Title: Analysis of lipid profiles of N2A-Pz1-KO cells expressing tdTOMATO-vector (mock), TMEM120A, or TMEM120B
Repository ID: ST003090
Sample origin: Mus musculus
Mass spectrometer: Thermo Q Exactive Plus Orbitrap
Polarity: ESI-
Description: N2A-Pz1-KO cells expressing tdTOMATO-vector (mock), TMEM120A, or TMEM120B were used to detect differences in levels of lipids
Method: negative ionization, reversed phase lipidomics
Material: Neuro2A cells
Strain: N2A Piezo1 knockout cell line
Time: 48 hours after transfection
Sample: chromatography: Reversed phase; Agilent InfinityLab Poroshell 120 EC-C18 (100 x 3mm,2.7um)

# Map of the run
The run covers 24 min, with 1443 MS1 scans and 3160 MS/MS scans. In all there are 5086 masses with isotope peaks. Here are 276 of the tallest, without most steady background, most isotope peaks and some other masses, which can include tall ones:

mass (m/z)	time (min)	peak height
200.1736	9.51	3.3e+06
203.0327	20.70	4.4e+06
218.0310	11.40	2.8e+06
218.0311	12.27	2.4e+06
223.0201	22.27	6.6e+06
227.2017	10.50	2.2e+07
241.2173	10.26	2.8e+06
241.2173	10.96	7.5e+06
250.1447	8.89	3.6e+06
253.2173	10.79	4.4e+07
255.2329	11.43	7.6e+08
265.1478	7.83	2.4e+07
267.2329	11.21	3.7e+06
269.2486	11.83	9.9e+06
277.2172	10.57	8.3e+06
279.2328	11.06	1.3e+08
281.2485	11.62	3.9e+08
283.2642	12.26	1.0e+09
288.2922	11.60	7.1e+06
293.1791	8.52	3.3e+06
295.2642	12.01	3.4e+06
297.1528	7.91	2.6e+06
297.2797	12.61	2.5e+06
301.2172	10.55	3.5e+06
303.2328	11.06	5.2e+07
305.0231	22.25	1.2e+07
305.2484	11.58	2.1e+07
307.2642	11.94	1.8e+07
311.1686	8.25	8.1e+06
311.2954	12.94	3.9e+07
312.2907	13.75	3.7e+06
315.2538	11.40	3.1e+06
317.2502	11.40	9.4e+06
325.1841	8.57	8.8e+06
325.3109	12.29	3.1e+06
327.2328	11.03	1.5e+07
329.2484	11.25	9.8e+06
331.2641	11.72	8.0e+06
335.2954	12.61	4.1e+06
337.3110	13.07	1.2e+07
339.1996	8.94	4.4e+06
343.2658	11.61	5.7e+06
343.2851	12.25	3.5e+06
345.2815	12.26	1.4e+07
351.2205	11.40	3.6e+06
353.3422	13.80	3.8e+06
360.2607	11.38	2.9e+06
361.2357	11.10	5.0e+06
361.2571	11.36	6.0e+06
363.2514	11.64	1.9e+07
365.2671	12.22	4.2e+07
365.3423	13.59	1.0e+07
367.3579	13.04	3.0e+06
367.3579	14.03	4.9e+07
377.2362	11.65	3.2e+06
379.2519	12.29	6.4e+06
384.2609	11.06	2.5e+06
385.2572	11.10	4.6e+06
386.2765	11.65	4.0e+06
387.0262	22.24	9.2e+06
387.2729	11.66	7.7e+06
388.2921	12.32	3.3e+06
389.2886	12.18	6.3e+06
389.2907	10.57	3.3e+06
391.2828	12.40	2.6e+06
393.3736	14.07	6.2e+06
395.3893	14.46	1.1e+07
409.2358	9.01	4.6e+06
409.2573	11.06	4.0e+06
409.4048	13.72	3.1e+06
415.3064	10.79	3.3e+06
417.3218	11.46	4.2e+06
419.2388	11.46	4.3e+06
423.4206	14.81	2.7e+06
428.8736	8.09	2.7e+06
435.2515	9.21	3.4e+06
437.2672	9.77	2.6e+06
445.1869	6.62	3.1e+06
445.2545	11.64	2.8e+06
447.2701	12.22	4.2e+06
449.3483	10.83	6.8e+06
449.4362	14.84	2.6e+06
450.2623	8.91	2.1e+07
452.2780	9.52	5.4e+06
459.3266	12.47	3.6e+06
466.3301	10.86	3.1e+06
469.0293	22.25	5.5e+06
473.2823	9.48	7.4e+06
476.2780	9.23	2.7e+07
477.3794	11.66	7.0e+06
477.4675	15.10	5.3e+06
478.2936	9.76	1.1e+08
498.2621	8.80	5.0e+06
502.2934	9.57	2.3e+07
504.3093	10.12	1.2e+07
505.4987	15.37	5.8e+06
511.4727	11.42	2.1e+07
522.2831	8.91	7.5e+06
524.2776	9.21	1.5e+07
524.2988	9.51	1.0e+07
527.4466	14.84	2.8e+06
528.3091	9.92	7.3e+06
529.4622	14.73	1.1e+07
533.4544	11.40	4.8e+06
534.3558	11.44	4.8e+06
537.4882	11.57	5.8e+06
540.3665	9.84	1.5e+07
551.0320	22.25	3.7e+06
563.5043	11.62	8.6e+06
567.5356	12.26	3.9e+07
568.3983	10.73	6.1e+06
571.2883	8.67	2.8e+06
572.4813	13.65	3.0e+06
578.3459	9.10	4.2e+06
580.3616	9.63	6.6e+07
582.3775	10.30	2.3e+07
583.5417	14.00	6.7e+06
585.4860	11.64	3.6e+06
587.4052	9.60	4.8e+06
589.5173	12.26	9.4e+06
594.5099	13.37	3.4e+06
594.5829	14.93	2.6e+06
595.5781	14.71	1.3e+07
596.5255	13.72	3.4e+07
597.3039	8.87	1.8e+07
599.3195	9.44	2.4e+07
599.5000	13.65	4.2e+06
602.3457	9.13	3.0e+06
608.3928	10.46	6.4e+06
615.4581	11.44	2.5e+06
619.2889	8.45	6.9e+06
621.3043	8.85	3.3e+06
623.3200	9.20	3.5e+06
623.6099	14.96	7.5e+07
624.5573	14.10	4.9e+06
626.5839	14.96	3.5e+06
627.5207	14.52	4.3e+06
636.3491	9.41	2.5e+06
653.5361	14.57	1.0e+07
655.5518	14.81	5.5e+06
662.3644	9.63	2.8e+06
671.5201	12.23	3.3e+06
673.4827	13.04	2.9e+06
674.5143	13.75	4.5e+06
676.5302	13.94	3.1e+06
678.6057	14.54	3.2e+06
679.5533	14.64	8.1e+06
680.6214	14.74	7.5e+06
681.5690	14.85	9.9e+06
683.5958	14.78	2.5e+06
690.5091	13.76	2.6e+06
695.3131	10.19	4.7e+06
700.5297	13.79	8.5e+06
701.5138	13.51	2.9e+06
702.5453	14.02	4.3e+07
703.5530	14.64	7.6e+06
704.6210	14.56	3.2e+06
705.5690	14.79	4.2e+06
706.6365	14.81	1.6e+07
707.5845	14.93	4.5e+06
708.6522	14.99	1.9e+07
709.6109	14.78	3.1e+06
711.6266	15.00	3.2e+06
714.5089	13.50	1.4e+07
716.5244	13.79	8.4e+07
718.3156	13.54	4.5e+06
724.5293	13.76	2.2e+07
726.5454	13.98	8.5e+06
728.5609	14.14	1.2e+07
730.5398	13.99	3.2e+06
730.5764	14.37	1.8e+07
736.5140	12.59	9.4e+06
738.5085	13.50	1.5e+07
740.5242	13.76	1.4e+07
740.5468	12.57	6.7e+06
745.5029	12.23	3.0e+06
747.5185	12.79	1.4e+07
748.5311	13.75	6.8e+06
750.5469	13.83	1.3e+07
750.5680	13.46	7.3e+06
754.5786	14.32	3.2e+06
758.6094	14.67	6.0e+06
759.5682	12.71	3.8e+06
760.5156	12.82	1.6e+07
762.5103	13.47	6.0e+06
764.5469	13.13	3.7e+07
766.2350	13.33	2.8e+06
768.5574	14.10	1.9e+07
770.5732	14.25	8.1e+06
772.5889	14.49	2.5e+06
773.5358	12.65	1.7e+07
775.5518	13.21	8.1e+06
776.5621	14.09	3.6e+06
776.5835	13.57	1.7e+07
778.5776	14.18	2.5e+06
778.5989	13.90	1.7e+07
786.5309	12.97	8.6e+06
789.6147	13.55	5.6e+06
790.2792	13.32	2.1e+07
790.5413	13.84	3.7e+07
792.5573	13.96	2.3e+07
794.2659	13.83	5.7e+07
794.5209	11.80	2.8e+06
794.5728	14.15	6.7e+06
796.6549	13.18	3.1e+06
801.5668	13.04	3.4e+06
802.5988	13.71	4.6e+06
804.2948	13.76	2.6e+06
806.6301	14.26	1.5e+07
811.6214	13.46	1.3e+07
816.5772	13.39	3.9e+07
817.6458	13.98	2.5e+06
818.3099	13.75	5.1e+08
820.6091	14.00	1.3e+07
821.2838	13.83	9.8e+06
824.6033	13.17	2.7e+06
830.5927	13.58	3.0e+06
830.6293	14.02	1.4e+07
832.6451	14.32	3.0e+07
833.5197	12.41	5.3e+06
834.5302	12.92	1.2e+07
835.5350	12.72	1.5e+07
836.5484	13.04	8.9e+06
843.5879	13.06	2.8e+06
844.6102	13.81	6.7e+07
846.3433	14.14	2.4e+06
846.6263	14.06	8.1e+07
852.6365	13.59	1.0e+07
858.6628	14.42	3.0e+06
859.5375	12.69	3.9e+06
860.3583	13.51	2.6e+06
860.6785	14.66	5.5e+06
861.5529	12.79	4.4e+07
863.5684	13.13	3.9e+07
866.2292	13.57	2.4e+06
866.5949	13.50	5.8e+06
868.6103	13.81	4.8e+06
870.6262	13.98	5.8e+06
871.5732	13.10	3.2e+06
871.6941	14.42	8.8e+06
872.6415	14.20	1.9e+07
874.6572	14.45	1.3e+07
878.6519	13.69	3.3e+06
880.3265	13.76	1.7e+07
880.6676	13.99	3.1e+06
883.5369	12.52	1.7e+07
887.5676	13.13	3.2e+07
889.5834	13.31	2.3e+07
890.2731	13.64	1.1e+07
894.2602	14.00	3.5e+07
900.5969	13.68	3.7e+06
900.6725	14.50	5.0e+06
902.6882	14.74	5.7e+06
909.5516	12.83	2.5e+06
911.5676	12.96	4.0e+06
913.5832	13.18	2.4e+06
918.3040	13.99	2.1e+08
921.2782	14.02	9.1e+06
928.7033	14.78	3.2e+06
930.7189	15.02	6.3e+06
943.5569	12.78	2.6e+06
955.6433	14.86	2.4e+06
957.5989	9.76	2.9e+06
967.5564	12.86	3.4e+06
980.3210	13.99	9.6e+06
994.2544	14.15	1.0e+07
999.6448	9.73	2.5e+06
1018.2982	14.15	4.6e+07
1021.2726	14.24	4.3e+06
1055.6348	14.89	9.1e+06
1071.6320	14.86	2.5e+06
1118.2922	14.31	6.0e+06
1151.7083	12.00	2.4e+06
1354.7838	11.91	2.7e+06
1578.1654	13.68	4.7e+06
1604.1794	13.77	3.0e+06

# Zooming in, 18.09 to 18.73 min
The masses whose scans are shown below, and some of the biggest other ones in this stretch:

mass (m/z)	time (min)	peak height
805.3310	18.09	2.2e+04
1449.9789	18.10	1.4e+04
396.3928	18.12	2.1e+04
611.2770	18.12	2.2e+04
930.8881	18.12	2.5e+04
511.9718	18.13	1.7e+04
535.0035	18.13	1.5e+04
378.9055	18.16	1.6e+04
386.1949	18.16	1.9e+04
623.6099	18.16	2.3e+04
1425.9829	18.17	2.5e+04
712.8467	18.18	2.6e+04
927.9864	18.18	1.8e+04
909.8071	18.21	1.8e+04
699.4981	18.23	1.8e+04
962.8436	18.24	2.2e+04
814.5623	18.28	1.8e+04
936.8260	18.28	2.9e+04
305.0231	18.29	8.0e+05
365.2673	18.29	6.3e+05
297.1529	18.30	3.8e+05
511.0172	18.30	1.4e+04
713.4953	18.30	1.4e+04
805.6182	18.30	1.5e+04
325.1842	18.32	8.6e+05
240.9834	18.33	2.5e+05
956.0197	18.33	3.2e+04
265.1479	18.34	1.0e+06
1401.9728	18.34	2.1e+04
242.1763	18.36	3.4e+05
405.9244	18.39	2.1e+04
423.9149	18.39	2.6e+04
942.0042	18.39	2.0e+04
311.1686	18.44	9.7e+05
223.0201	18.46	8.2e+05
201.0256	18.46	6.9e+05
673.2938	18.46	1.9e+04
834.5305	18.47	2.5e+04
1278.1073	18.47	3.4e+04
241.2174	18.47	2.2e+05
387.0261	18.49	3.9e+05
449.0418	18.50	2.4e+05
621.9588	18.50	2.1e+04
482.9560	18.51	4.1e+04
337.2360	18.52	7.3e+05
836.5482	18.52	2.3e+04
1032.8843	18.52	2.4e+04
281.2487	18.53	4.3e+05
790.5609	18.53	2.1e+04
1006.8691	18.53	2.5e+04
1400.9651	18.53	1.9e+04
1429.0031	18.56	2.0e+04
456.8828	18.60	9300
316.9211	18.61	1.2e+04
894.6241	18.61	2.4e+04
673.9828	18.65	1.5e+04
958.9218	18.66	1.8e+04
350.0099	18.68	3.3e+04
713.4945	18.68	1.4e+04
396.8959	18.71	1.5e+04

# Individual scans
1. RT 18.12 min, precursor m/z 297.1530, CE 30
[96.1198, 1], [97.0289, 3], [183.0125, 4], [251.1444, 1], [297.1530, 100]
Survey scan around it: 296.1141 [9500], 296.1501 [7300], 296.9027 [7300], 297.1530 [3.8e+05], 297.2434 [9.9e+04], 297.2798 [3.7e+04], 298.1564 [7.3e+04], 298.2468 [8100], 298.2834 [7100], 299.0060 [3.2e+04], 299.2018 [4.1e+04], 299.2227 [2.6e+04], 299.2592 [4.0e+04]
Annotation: Likely formula C16H26O3S ([M-H]-, ion C16H25O3S-). Estimated probability 0.92. Likely class: Benzene and substituted derivatives. A better scan would help confirm this.
Chance of each structure for C16H26O3S [M-H]-:
4-decan-2-ylbenzenesulfonic acid, CCCCCCCCC(C)c1ccc(S(=O)(=O)O)cc1, p=0.08
4-decan-3-ylbenzenesulfonic acid, CCCCCCCC(CC)c1ccc(S(=O)(=O)O)cc1, p=0.05
none of these, p=0.87
Annotated peaks:
97.0289 = C5H5O2-
183.0125 = C8H7O3S-
297.1530 = C16H25O3S- precursor

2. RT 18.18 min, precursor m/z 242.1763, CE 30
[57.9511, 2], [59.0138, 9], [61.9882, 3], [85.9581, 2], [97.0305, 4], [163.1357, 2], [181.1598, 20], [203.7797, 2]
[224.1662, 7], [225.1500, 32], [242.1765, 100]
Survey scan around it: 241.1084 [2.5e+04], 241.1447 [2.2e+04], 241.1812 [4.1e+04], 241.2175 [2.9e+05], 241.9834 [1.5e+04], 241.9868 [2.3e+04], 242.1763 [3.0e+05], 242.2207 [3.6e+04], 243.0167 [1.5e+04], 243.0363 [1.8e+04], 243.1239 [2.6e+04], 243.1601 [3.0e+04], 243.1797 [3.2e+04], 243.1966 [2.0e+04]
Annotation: Ion formula C13H24NO3-; adduct and structure open. Estimated probability 1.00.
Annotated peaks:
59.0138 = C2H3O2-
97.0305 = C5H5O2-
181.1598 = C12H21O- (loss of CH3NO2)
224.1662 = C13H22NO2- (loss of H2O)
225.1500 = C13H21O3- (loss of NH3)
242.1765 = C13H24NO3- precursor

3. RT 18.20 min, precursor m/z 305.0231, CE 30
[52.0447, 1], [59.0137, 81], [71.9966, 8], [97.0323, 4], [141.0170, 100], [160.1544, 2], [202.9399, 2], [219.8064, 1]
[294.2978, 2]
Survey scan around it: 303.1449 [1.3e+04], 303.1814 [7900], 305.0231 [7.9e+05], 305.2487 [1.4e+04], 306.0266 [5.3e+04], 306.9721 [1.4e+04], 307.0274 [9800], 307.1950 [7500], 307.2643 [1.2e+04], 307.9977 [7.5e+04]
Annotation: Reads as salt cluster ion (C8H12O8Na3-). Estimated probability 0.96.

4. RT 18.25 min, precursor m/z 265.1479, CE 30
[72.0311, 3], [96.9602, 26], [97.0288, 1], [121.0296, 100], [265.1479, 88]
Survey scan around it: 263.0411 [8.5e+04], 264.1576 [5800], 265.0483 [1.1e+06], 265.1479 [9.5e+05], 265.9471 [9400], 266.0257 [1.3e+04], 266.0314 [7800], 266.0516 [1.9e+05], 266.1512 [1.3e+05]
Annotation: Ion formula C12H25O4S-; adduct and structure open. The spectrum may be mixed.

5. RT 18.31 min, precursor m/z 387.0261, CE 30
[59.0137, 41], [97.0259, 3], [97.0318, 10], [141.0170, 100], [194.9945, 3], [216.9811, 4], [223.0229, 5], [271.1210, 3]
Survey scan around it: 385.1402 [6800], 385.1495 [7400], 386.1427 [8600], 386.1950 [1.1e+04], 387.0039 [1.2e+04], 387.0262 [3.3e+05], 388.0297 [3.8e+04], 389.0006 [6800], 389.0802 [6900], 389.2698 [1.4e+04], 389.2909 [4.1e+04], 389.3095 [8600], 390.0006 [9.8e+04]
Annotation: Reads as salt cluster ion (C10H15O10Na4-). Estimated probability 0.86.

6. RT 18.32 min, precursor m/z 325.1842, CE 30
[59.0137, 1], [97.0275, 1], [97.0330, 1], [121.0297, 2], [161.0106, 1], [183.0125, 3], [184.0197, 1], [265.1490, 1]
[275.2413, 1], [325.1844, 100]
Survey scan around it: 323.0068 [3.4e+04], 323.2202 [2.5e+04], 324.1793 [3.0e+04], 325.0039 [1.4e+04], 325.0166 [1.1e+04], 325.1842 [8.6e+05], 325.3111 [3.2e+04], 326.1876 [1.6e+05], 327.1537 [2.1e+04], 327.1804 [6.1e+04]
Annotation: Likely formula C18H30O3S ([M-H]-, ion C18H29O3S-). Estimated probability 0.96. Likely class: Benzene and substituted derivatives.
Annotated peaks:
59.0137 = C2H3O2-
121.0297 = C7H5O2-
183.0125 = C8H7O3S-
184.0197 = C8H8O3S-•
325.1844 = C18H29O3S- precursor

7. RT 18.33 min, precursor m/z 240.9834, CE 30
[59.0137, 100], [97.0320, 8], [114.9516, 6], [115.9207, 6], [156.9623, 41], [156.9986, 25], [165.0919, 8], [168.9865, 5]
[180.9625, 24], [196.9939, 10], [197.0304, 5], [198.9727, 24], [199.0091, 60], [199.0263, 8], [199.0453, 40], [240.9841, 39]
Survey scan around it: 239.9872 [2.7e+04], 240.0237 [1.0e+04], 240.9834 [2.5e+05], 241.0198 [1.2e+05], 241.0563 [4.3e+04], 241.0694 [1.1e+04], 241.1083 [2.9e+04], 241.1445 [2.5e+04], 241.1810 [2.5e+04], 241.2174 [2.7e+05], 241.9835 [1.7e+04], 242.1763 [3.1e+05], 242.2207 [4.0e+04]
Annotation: No confident formula. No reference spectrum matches. The spectrum may be mixed.

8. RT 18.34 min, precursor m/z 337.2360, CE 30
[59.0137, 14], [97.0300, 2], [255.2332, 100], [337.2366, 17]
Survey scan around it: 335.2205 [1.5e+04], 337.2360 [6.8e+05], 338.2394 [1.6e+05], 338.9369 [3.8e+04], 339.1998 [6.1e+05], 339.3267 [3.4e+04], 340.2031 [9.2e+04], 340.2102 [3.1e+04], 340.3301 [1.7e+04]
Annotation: Ion formula probably C18H34NaO4-. This ion alone may not settle the call. Estimated probability 0.73.
Annotated peaks:
59.0137 = C2H3O2-
255.2332 = C16H31O2- (loss of C2H3NaO2)
337.2366 = C18H34NaO4- precursor

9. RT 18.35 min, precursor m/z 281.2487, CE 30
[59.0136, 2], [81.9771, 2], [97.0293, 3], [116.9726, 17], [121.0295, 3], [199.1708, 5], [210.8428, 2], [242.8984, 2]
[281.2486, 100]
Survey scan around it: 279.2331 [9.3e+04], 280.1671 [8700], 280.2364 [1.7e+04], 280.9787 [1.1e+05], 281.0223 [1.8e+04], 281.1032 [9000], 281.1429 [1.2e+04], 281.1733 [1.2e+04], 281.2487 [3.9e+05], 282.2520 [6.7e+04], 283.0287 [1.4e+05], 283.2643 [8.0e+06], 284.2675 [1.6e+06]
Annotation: Ion formula probably C18H33O2-.

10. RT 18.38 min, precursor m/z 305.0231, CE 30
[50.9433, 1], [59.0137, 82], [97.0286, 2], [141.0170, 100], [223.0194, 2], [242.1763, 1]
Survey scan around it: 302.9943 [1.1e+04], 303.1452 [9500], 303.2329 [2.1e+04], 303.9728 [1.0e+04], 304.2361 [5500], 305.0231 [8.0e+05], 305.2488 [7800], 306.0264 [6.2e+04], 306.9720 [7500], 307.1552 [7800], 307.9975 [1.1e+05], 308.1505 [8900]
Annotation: Reads as salt cluster ion (C8H12O8Na3-). Estimated probability 0.96.

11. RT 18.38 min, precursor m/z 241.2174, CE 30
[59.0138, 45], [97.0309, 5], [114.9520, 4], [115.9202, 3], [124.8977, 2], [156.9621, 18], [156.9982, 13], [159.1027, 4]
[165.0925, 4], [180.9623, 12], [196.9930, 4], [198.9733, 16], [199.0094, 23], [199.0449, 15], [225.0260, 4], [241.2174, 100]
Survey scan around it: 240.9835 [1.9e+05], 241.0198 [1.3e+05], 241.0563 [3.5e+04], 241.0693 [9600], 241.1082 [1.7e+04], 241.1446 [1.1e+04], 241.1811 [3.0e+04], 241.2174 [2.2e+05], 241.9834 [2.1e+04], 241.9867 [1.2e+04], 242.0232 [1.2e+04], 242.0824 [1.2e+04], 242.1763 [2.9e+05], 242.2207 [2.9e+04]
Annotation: Likely formula C15H30O2 ([M-H]-, ion C15H29O2-). The spectrum may be mixed.

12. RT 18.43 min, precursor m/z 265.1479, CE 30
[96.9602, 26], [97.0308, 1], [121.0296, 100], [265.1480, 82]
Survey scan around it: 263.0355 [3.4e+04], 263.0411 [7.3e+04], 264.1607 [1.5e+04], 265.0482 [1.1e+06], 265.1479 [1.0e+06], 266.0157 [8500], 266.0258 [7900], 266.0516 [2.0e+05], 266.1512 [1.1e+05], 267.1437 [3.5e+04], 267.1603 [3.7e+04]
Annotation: Ion formula C12H25O4S-; adduct and structure open. The spectrum may be mixed.

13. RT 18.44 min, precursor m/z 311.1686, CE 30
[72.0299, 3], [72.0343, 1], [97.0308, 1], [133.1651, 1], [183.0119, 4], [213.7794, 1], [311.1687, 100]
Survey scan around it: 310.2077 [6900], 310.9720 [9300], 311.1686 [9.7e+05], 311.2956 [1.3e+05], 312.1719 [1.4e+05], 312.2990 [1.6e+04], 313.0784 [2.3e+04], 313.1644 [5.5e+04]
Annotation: Likely formula C17H28O3S ([M-H]-, ion C17H27O3S-).

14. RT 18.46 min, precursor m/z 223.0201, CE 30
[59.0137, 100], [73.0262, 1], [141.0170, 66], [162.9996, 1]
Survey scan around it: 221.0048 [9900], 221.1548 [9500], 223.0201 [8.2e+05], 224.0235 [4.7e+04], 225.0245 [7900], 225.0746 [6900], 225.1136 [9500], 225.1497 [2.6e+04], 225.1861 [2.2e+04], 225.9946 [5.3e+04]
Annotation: Reads as salt cluster ion (C6H9O6Na2-). Estimated probability 0.97.

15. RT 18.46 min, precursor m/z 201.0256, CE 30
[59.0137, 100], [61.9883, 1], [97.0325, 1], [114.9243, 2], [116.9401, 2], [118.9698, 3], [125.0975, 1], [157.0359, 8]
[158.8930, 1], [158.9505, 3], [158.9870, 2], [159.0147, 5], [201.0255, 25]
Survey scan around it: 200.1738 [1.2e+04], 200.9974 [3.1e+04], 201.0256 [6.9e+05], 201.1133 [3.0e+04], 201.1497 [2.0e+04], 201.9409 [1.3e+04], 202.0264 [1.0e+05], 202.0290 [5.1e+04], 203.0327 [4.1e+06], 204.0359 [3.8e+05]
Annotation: Formula candidates: C5H5N4O5- 0.19. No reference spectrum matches.

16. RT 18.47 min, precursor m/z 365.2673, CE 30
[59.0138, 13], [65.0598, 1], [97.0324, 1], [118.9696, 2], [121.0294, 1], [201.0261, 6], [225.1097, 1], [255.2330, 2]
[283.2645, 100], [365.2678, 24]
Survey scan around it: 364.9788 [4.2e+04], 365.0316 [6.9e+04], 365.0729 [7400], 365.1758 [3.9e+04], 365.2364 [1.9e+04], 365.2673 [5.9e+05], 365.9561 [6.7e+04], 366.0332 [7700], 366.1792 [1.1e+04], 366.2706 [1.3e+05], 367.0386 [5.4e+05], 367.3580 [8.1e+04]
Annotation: Fragments with one fitting formula: 59.0138 C2H3O2-. Formula candidates: C20H36F3O2- 0.26. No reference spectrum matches.

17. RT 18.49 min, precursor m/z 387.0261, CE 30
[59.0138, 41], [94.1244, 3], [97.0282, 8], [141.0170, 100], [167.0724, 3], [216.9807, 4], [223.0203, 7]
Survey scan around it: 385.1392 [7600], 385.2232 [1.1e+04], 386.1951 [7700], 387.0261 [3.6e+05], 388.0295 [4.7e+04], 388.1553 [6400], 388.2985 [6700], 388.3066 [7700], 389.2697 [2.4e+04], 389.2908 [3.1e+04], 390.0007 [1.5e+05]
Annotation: Reads as salt cluster ion (C10H15O10Na4-). Estimated probability 0.86.

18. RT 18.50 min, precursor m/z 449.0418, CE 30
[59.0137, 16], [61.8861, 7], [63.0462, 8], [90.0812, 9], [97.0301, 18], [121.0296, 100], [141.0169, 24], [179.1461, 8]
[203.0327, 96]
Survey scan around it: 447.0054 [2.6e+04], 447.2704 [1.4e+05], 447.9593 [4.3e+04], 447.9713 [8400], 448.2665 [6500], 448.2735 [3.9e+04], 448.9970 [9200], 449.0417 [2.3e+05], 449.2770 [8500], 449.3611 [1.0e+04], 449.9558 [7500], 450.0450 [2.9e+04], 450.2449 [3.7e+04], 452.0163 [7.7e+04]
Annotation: Fragments with one fitting formula: 97.0301 C5H5O2-, 63.0462 C2H7O2-, 59.0137 C2H3O2-. No confident formula. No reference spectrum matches.

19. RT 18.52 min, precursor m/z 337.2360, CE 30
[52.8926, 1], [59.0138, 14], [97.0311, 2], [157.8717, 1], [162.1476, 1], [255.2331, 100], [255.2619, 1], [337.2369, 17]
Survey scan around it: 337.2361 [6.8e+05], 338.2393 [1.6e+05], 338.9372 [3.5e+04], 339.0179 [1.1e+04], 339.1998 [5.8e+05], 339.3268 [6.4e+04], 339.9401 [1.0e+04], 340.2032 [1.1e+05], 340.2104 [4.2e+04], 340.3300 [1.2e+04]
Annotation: Ion formula probably C18H34NaO4-. This ion alone may not settle the call. Estimated probability 0.74.
Annotated peaks:
59.0138 = C2H3O2-
255.2331 = C16H31O2- (loss of C2H3NaO2)
337.2369 = C18H34NaO4- precursor

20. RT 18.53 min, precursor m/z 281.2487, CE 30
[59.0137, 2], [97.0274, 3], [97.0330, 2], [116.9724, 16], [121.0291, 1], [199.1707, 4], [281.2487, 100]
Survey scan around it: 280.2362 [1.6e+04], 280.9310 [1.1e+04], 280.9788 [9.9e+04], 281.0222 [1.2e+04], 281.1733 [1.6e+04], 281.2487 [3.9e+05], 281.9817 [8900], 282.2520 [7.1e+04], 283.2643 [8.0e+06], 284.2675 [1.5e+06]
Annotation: Ion formula probably C18H33O2-.

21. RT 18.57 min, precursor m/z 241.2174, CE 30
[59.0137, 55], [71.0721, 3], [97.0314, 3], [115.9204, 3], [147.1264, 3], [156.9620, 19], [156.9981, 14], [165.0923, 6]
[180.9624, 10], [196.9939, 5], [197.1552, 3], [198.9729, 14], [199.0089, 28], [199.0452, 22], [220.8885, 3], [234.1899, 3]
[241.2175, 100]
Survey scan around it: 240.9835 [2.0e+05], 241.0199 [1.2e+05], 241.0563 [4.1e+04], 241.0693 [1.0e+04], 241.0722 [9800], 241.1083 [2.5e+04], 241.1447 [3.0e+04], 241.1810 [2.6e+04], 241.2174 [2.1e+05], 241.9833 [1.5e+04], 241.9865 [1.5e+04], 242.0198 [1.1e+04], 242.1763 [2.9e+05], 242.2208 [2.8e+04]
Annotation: Likely formula C15H30O2 ([M-H]-, ion C15H29O2-). The spectrum may be mixed.

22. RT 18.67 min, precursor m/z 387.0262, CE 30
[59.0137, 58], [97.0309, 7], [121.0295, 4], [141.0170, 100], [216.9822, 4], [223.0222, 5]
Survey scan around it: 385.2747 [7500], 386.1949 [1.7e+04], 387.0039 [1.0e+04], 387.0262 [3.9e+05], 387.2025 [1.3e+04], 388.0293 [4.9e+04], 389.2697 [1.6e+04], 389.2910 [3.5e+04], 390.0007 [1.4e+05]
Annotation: Reads as salt cluster ion (C10H15O10Na4-). Estimated probability 0.86.

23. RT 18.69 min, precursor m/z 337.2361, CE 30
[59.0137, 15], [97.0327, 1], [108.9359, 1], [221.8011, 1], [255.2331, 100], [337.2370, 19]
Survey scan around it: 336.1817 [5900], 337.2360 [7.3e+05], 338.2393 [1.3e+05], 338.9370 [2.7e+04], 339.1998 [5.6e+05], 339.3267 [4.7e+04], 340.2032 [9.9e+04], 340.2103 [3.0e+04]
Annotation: Ion formula probably C18H34NaO4-. This ion alone may not settle the call. Estimated probability 0.80.
Annotated peaks:
59.0137 = C2H3O2-
255.2331 = C16H31O2- (loss of C2H3NaO2)
337.2370 = C18H34NaO4- precursor

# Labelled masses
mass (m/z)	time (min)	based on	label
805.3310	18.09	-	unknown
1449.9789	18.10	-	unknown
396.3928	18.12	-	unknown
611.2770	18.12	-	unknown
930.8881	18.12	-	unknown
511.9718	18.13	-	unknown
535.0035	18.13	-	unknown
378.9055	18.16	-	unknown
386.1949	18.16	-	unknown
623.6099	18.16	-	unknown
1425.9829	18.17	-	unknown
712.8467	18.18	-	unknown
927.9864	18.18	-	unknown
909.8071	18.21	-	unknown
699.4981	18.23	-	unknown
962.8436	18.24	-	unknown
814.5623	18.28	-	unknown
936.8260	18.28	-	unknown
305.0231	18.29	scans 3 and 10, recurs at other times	probably a salt cluster ion (perhaps background, or a peak's tail)
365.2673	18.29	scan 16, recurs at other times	unknown (perhaps background, or a peak's tail)
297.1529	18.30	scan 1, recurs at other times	probably C16H26O3S [M-H]- (perhaps background, or a peak's tail)
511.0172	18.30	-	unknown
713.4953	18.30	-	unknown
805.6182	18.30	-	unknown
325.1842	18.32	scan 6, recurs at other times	probably C18H30O3S [M-H]- (perhaps background, or a peak's tail)
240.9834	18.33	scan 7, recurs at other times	unknown (perhaps background, or a peak's tail)
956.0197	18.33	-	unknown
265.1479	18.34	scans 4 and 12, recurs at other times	probably C12H25O4S- (the spectrum may be mixed) (perhaps background, or a peak's tail)
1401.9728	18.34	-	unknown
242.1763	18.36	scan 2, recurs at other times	C13H24NO3- (perhaps background, or a peak's tail)
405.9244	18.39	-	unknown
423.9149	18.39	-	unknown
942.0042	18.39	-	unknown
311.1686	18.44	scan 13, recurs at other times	probably C17H28O3S [M-H]- (perhaps background, or a peak's tail)
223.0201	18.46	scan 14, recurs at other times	probably a salt cluster ion (perhaps background, or a peak's tail)
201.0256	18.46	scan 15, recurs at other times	unknown (perhaps background, or a peak's tail)
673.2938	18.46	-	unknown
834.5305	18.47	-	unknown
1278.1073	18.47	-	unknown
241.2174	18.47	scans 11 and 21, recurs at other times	probably C15H30O2 [M-H]- (the spectrum may be mixed) (perhaps background, or a peak's tail)
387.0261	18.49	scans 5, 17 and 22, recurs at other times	probably a salt cluster ion (perhaps background, or a peak's tail)
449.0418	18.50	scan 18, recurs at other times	unknown (perhaps background, or a peak's tail)
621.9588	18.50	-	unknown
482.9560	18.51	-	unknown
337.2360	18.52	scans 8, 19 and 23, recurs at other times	tentatively C18H34NaO4- (perhaps background, or a peak's tail)
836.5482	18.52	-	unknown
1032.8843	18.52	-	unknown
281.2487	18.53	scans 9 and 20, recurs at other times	tentatively C18H33O2- (perhaps background, or a peak's tail)
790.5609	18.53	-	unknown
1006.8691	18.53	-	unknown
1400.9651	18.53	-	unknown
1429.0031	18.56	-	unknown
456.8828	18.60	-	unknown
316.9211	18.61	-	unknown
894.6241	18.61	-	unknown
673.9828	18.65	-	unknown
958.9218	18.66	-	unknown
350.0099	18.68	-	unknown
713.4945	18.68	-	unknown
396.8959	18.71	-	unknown